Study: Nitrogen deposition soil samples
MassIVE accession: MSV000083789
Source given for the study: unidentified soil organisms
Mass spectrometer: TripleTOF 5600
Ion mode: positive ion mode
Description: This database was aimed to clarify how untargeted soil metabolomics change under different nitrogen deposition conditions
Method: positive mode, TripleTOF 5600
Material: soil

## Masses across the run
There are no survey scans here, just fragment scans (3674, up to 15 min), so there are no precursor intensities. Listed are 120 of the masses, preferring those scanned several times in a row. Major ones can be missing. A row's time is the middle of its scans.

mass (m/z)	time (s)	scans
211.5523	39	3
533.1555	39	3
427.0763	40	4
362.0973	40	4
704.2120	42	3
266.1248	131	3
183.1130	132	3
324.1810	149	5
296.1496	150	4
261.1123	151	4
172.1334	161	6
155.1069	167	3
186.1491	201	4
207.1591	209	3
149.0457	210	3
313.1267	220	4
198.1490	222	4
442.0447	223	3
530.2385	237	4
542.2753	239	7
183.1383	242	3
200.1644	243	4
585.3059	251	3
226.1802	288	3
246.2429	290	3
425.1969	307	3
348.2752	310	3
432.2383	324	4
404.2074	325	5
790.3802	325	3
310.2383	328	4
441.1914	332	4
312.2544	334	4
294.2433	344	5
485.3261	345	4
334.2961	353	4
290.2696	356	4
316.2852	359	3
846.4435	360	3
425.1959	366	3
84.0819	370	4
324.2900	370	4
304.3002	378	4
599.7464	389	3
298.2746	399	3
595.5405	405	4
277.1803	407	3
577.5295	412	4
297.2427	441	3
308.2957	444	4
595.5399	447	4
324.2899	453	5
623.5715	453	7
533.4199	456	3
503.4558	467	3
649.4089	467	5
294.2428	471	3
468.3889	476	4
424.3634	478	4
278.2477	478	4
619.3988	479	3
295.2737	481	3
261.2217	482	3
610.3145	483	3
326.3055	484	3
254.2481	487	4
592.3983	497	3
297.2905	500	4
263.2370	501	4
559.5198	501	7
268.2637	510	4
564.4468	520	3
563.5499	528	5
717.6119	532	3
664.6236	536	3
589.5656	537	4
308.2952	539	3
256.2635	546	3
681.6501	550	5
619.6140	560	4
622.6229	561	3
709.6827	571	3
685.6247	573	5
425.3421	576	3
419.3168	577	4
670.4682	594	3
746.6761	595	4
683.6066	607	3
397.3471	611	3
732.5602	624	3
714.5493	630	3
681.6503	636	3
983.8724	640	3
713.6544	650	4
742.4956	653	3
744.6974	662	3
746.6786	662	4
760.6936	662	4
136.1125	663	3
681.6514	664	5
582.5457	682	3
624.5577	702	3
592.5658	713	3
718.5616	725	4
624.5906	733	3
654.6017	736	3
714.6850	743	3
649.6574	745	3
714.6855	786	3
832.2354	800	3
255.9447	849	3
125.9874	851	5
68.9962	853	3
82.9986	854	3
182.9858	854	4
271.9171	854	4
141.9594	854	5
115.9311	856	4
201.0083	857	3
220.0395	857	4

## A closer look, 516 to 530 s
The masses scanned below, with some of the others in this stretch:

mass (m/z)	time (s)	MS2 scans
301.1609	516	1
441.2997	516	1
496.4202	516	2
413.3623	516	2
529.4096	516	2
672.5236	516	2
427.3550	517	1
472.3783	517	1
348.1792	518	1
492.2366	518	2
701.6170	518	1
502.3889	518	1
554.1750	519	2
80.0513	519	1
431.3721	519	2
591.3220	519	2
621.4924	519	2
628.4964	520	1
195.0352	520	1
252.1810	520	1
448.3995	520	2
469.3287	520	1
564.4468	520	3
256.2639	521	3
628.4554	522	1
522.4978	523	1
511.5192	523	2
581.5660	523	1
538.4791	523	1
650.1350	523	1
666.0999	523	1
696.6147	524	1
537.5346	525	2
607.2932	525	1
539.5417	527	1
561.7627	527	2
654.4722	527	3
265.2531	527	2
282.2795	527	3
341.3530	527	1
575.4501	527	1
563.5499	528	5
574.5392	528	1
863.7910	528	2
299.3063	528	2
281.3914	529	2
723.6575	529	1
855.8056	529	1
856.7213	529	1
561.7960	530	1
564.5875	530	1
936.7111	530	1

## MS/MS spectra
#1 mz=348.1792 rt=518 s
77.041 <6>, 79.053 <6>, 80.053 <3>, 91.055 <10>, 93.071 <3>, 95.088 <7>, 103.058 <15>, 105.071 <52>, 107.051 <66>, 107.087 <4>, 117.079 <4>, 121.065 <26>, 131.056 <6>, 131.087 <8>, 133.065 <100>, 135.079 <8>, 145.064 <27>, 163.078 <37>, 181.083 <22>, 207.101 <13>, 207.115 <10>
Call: Ion C19H26NO5+, likely [M+NH4]+ of C19H22O5; structure open.
Peak formulas, by exact mass: m/z 79.053 C6H7+; m/z 91.055 C7H7+; m/z 105.071 C8H9+; m/z 121.065 C8H9O+; m/z 133.065 C9H9O+; m/z 135.079 C9H11O+; m/z 145.064 C10H9O+; m/z 207.101 C12H15O3+
Possible structures for C19H22O5 [M+NH4]+ (probability): OCC(O)COc1ccc(Cc2ccc(OCC3CO3)cc2)cc1 (0.13); OCC(O)COc1ccccc1Cc1ccccc1OCC1CO1 (0.06); OCC(O)COc1ccccc1Cc1ccc(OCC2CO2)cc1 (0.05); not listed (0.76)

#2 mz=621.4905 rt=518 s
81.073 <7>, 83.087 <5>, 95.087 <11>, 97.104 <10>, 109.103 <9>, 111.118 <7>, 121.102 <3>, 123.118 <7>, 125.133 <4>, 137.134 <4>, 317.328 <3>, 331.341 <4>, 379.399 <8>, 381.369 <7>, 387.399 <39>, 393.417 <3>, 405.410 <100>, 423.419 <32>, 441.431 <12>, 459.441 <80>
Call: Formula candidates: C41H65O4+, score 0.41. Losses from the precursor: C6H10O5 to 459.441, C6H12O6 to 441.431. Small ions: 123.118 C9H15+, 111.118 C8H15+, 109.103 C8H13+, 95.087 C7H11+.

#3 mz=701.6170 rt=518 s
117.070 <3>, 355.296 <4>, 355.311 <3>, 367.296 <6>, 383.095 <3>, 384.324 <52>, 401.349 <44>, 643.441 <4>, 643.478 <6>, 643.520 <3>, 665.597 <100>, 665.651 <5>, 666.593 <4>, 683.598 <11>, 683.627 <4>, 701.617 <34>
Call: [M+H]+ of C44H80N2O4; a weak lead is CCCCCCC(O)CCCCCCCCCCC(=O)NCc1cccc(CNC(=O)CCCCCCCCCCC(O)CCCCCC)c1 or something close to it. Class: Fatty Acyls.
Peak formulas, by exact mass: m/z 355.296 C20H39N2O3+; m/z 367.296 C21H39N2O3+; m/z 665.597 C44H77N2O2+ (loss of 2 H2O); m/z 701.617 C44H81N2O4+ (precursor)

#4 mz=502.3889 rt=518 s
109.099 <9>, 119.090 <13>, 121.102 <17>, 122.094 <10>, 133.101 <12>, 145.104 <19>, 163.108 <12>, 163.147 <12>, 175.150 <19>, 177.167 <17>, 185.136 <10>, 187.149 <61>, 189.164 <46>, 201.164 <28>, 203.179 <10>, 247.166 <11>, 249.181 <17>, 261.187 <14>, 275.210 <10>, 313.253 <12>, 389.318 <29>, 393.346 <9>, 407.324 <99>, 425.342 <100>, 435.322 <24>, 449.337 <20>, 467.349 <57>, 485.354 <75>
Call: Composition C31H52NO4+; not identified further.
Peak formulas, by exact mass: m/z 121.102 C9H13+; m/z 133.101 C10H13+; m/z 163.147 C12H19+; m/z 175.150 C13H19+; m/z 187.149 C14H19+; m/z 189.164 C14H21+; m/z 201.164 C15H21+; m/z 203.179 C15H23+; m/z 261.187 C17H25O2+; m/z 313.253 C22H33O+; m/z 389.318 C29H41+; m/z 425.342 C29H45O2+ (loss of C2H7NO2); m/z 467.349 C31H47O3+ (loss of H2O + NH3)

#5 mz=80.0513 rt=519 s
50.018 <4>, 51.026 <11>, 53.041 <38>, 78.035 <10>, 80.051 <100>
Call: Composition C5H6N+; not identified further.

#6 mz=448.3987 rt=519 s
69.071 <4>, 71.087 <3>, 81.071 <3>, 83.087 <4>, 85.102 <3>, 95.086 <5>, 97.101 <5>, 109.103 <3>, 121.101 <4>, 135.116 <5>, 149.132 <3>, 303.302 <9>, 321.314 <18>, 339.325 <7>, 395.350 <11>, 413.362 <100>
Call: Tentatively the lipid MG 22:0;O (C25H50O5, [M+NH4]+).
Peak formulas, by exact mass: m/z 69.071 C5H9+; m/z 83.087 C6H11+; m/z 95.086 C7H11+; m/z 97.101 C7H13+; m/z 135.116 C10H15+; m/z 321.314 C22H41O+; m/z 339.325 C22H43O2+; m/z 395.350 C25H47O3+ (loss of 2 H2O + NH3); m/z 413.362 C25H49O4+ (loss of H2O + NH3)

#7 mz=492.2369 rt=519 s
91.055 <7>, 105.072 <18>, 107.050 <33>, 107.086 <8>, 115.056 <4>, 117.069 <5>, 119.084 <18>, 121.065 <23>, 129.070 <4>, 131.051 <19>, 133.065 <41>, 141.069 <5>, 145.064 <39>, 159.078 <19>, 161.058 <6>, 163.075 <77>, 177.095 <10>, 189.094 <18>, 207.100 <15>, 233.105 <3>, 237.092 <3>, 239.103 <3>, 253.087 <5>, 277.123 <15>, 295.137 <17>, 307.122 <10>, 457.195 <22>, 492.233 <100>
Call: Small ions: 107.086 C8H11+, 91.055 C7H7+.

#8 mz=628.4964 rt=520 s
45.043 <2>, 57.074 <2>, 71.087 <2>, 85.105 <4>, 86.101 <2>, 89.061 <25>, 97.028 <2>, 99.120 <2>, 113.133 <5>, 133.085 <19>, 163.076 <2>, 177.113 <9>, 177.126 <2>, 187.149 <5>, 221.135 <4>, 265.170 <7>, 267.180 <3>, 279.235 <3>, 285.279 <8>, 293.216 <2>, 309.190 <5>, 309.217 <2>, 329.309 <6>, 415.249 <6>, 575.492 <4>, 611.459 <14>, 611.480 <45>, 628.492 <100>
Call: Small ions: 113.133 C8H17+, 89.061 C4H9O2+.

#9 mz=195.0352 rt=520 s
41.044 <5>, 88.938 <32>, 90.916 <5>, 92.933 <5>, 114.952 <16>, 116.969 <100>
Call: Reads as inorganic or metal-containing ion.

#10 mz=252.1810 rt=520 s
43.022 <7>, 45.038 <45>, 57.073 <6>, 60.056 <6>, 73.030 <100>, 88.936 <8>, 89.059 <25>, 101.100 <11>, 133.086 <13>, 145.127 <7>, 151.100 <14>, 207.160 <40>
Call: [M+NH4]+ of C11H22O5; best candidate, uncertain: 2-[2-(2-butoxyethoxy)ethoxy]ethyl formate, CCCCOCCOCCOCCOC=O. Class: Carboxylic acids and derivatives.
Peak formulas, by exact mass: m/z 73.030 C3H5O2+; m/z 89.059 C4H9O2+; m/z 133.086 C6H13O3+; m/z 207.160 C10H23O4+ (loss of CH3NO)
Possible structures for C11H22O5 [M+NH4]+ (probability): 2-[2-(2-butoxyethoxy)ethoxy]ethyl formate, CCCCOCCOCCOCCOC=O (0.59); not listed (0.41)

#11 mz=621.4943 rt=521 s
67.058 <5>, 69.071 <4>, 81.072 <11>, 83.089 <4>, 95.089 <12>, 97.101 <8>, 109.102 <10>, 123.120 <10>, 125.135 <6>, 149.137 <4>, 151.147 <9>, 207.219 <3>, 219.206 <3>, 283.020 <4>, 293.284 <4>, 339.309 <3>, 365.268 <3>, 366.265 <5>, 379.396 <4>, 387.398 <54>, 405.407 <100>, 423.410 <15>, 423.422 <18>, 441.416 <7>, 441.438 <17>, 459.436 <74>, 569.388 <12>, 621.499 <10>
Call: Small ions: 109.102 C8H13+, 97.101 C7H13+, 81.072 C6H9+.

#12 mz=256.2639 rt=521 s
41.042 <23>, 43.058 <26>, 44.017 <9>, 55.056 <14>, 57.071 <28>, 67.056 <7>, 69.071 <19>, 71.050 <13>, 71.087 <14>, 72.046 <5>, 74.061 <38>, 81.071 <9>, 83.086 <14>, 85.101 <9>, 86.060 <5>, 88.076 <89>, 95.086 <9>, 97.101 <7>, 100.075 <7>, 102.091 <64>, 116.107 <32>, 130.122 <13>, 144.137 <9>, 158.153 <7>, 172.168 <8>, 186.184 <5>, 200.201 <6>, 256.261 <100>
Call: Formula candidates: C16H34NO+, score 0.90. The first would be C16H33NO as [M+H]+. Assuming C16H34NO+: fragment formulas: 200.201 C12H26NO+, 186.184 C11H24NO+, 158.153 C9H20NO+, 144.137 C8H18NO+, 130.122 C7H16NO+, 116.107 C6H14NO+, 102.091 C5H12NO+, 100.075 C5H10NO+, 97.101 C7H13+, 95.086 C7H11+, 88.076 C4H10NO+, 86.060 C4H8NO+, 85.101 C6H13+, 83.086 C6H11+, 81.071 C6H9+, 74.061 C3H8NO+, 72.046 C3H6NO+, 71.087 C5H11+, 71.050 C4H7O+, 69.071 C5H9+, 67.056 C5H7+, 57.071 C4H9+.

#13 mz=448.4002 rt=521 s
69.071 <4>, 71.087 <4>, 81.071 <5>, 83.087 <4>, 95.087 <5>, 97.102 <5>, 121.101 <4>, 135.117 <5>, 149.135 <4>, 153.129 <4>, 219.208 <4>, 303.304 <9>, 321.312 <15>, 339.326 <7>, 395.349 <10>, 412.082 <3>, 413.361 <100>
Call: Tentatively the lipid MG 22:0;O (C25H50O5, [M+NH4]+).
Peak formulas, by exact mass: m/z 81.071 C6H9+; m/z 97.102 C7H13+; m/z 121.101 C9H13+; m/z 135.117 C10H15+; m/z 303.304 C22H39+; m/z 339.326 C22H43O2+; m/z 413.361 C25H49O4+ (loss of H2O + NH3)

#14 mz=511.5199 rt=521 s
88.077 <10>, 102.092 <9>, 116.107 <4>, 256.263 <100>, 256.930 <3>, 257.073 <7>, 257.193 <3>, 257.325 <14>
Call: Composition C32H67N2O2+; not identified further. Class: Fatty Acyls.
Peak formulas, by exact mass: m/z 88.077 C4H10NO+; m/z 102.092 C5H12NO+; m/z 256.263 C16H34NO+

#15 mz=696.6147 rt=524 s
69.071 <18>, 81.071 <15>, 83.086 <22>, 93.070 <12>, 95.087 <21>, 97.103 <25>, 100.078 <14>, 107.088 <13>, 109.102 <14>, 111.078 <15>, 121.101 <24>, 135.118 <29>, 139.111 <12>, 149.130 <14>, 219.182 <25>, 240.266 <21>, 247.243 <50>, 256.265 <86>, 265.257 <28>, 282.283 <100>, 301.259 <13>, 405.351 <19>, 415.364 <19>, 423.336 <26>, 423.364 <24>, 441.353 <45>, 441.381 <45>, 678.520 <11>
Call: Ion formula probably C42H82NO6+.
Peak formulas, by exact mass: m/z 69.071 C5H9+; m/z 81.071 C6H9+; m/z 83.086 C6H11+; m/z 93.070 C7H9+; m/z 109.102 C8H13+; m/z 121.101 C9H13+; m/z 135.118 C10H15+; m/z 139.111 C9H15O+; m/z 247.243 C18H31+; m/z 256.265 C16H34NO+

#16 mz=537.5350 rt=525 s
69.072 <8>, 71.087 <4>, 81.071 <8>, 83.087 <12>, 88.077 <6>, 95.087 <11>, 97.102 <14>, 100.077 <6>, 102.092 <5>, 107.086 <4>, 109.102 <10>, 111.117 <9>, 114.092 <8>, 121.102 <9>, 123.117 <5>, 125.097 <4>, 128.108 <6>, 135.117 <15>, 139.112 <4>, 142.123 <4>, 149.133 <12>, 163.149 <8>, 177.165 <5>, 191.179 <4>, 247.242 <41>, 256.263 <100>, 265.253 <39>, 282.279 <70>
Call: Composition C34H69N2O2+; not identified further. Class: Fatty Acyls.
Peak formulas, by exact mass: m/z 81.071 C6H9+; m/z 83.087 C6H11+; m/z 88.077 C4H10NO+; m/z 95.087 C7H11+; m/z 97.102 C7H13+; m/z 100.077 C5H10NO+; m/z 102.092 C5H12NO+; m/z 107.086 C8H11+; m/z 109.102 C8H13+; m/z 111.117 C8H15+; m/z 114.092 C6H12NO+; m/z 121.102 C9H13+; m/z 123.117 C9H15+; m/z 125.097 C8H13O+; m/z 128.108 C7H14NO+; m/z 135.117 C10H15+; m/z 142.123 C8H16NO+; m/z 149.133 C11H17+; m/z 163.149 C12H19+; m/z 177.165 C13H21+; m/z 191.179 C14H23+; m/z 247.242 C18H31+; m/z 256.263 C16H34NO+; m/z 265.253 C18H33O+; m/z 282.279 C18H36NO+

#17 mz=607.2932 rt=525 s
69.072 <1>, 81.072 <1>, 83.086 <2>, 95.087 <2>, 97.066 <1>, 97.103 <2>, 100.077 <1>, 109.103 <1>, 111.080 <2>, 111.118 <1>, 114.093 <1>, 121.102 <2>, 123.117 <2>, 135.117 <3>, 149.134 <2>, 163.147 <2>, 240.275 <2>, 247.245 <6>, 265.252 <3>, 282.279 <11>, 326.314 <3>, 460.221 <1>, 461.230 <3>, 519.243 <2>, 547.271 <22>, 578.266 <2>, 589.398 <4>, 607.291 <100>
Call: Losses from the precursor: C2H4O2 to 547.271. Small ions: 149.134 C11H17+, 121.102 C9H13+, 111.118 C8H15+, 100.077 C5H10NO+, 97.103 C7H13+, 97.066 C6H9O+, 95.087 C7H11+, 83.086 C6H11+.

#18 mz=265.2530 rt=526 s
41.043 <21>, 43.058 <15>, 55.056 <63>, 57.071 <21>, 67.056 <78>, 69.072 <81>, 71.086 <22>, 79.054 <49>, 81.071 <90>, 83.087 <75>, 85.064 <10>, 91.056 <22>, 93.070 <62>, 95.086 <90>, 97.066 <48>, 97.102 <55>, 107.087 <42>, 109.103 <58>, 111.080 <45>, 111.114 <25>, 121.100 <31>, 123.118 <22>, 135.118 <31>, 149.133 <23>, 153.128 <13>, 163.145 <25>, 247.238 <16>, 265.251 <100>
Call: Ion C18H33O+, likely [M+H-H2O]+ of C18H34O2; structure open. Class: Fatty Acyls.
Peak formulas, by exact mass: m/z 57.071 C4H9+; m/z 67.056 C5H7+; m/z 71.086 C5H11+; m/z 79.054 C6H7+; m/z 81.071 C6H9+; m/z 83.087 C6H11+; m/z 85.064 C5H9O+; m/z 93.070 C7H9+; m/z 95.086 C7H11+; m/z 97.066 C6H9O+; m/z 97.102 C7H13+; m/z 107.087 C8H11+; m/z 109.103 C8H13+; m/z 111.080 C7H11O+; m/z 123.118 C9H15+; m/z 135.118 C10H15+; m/z 149.133 C11H17+; m/z 153.128 C10H17O+; m/z 265.251 C18H33O+ (precursor)

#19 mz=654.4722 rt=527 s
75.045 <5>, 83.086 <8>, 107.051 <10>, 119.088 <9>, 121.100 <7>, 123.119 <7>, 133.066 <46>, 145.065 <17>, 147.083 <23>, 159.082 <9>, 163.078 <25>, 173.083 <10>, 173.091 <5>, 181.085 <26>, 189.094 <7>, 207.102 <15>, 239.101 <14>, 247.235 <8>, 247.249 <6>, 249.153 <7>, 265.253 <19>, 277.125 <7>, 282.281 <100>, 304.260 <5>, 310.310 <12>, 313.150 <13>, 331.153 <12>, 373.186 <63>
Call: Small ions: 123.119 C9H15+, 83.086 C6H11+, 75.045 C3H7O2+.

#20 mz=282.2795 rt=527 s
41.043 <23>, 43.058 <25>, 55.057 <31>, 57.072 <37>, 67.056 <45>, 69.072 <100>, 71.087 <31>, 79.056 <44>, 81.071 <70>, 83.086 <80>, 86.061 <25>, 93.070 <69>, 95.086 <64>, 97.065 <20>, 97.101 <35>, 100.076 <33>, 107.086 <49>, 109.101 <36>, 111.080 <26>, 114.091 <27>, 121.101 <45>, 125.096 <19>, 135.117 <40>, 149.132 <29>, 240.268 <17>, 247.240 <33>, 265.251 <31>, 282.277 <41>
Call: Composition C18H36NO+; not identified further.
Peak formulas, by exact mass: m/z 69.072 C5H9+; m/z 71.087 C5H11+; m/z 79.056 C6H7+; m/z 81.071 C6H9+; m/z 83.086 C6H11+; m/z 86.061 C4H8NO+; m/z 93.070 C7H9+; m/z 95.086 C7H11+; m/z 97.065 C6H9O+; m/z 97.101 C7H13+; m/z 100.076 C5H10NO+; m/z 107.086 C8H11+; m/z 109.101 C8H13+; m/z 111.080 C7H11O+; m/z 114.091 C6H12NO+; m/z 121.101 C9H13+; m/z 125.096 C8H13O+; m/z 135.117 C10H15+; m/z 149.132 C11H17+; m/z 240.268 C16H34N+ (loss of C2H2O); m/z 247.240 C18H31+ (loss of H2O + NH3); m/z 265.251 C18H33O+ (loss of NH3); m/z 282.277 C18H36NO+ (precursor)

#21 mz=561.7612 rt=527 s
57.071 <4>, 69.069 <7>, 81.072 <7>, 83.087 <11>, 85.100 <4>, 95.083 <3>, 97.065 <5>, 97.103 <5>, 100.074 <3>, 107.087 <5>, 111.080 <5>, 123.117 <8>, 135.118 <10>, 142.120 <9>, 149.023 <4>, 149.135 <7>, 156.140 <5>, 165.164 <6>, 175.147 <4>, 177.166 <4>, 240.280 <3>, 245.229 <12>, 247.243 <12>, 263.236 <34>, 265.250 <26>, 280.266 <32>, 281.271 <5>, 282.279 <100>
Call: Small ions: 135.118 C10H15+, 123.117 C9H15+, 97.103 C7H13+, 83.087 C6H11+, 81.072 C6H9+, 69.069 C5H9+.

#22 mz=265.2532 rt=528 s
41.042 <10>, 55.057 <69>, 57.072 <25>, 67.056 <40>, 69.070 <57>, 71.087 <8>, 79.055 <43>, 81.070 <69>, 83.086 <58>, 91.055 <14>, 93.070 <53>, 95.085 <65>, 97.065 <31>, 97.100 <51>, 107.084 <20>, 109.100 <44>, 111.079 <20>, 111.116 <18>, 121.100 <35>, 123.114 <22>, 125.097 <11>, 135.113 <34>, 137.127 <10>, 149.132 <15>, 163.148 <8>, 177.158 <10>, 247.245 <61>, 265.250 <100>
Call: Small ions: 111.116 C8H15+, 97.100 C7H13+, 83.086 C6H11+, 79.055 C6H7+, 71.087 C5H11+, 69.070 C5H9+, 67.056 C5H7+.

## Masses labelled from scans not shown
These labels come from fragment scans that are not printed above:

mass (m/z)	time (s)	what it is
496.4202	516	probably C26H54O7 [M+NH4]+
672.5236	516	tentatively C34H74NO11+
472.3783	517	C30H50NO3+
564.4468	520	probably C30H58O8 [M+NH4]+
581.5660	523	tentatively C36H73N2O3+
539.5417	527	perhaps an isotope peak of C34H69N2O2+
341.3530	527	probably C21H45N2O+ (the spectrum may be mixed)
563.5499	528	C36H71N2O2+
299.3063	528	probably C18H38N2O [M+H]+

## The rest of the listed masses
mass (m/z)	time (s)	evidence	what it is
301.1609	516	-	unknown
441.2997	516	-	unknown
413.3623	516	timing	probably [M+H-H2O]+ of the molecule that gives 448.3995 (tentatively MG 22:0;O)
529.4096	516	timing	probably [M+H-H2O]+ of the molecule that gives 564.4468 (C30H58O8)
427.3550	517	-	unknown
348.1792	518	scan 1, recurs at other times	probably C19H22O5 [M+NH4]+ (perhaps background, or a peak's tail)
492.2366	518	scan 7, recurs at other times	unknown (perhaps background, or a peak's tail)
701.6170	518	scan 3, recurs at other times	tentatively CCCCCCC(O)CCCCCCCCCCC(=O)NCc1cccc(CNC(=O)CCCCCCCCCCC(O)CCCCCC)c1 or an isomer, C44H80N2O4 [M+H]+, usually a lab contaminant (perhaps background, or a peak's tail)
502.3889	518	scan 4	C31H52NO4+
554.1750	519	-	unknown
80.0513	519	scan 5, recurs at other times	probably C5H6N+ (perhaps background, or a peak's tail)
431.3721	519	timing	probably [M+H]+ of the molecule that gives 448.3995 (tentatively MG 22:0;O)
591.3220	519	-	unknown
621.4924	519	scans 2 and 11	unknown
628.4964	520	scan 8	unknown
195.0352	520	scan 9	probably an inorganic or metal-containing ion
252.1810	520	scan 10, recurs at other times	tentatively 2-[2-(2-butoxyethoxy)ethoxy]ethyl formate, C11H22O5 [M+NH4]+, usually a lab contaminant (perhaps background, or a peak's tail)
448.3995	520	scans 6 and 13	tentatively MG 22:0;O, C25H50O5 [M+NH4]+
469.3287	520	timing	probably [M+K]+ of the molecule that gives 448.3995 (tentatively MG 22:0;O)
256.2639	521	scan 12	unknown
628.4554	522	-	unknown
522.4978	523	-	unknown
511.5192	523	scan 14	C32H67N2O2+
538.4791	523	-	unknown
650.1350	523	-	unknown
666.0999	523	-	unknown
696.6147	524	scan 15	tentatively C42H82NO6+
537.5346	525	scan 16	C34H69N2O2+
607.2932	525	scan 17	unknown
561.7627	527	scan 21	unknown
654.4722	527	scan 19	unknown
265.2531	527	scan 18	probably C18H34O2 [M+H-H2O]+
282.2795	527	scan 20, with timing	probably [M+H-NH3]+ of the molecule that gives 299.3063 (C18H38N2O)
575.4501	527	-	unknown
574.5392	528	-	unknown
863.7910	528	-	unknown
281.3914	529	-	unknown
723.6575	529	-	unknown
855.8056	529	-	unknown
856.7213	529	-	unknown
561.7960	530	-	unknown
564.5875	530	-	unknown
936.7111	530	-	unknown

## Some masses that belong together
- At 520 s, 4 masses probably come from one molecule, tentatively MG 22:0;O (C25H50O5): 448.3995 [M+NH4]+, 431.3721 [M+H]+, 469.3287 [M+K]+ and 413.3623 [M+H-H2O]+.
- At 520 s, 2 masses probably come from one molecule, C30H58O8: 564.4468 [M+NH4]+ and 529.4096 [M+H-H2O]+.
- At 528 s, 2 masses probably come from one molecule, C18H38N2O: 299.3063 [M+H]+ and 282.2795 [M+H-NH3]+.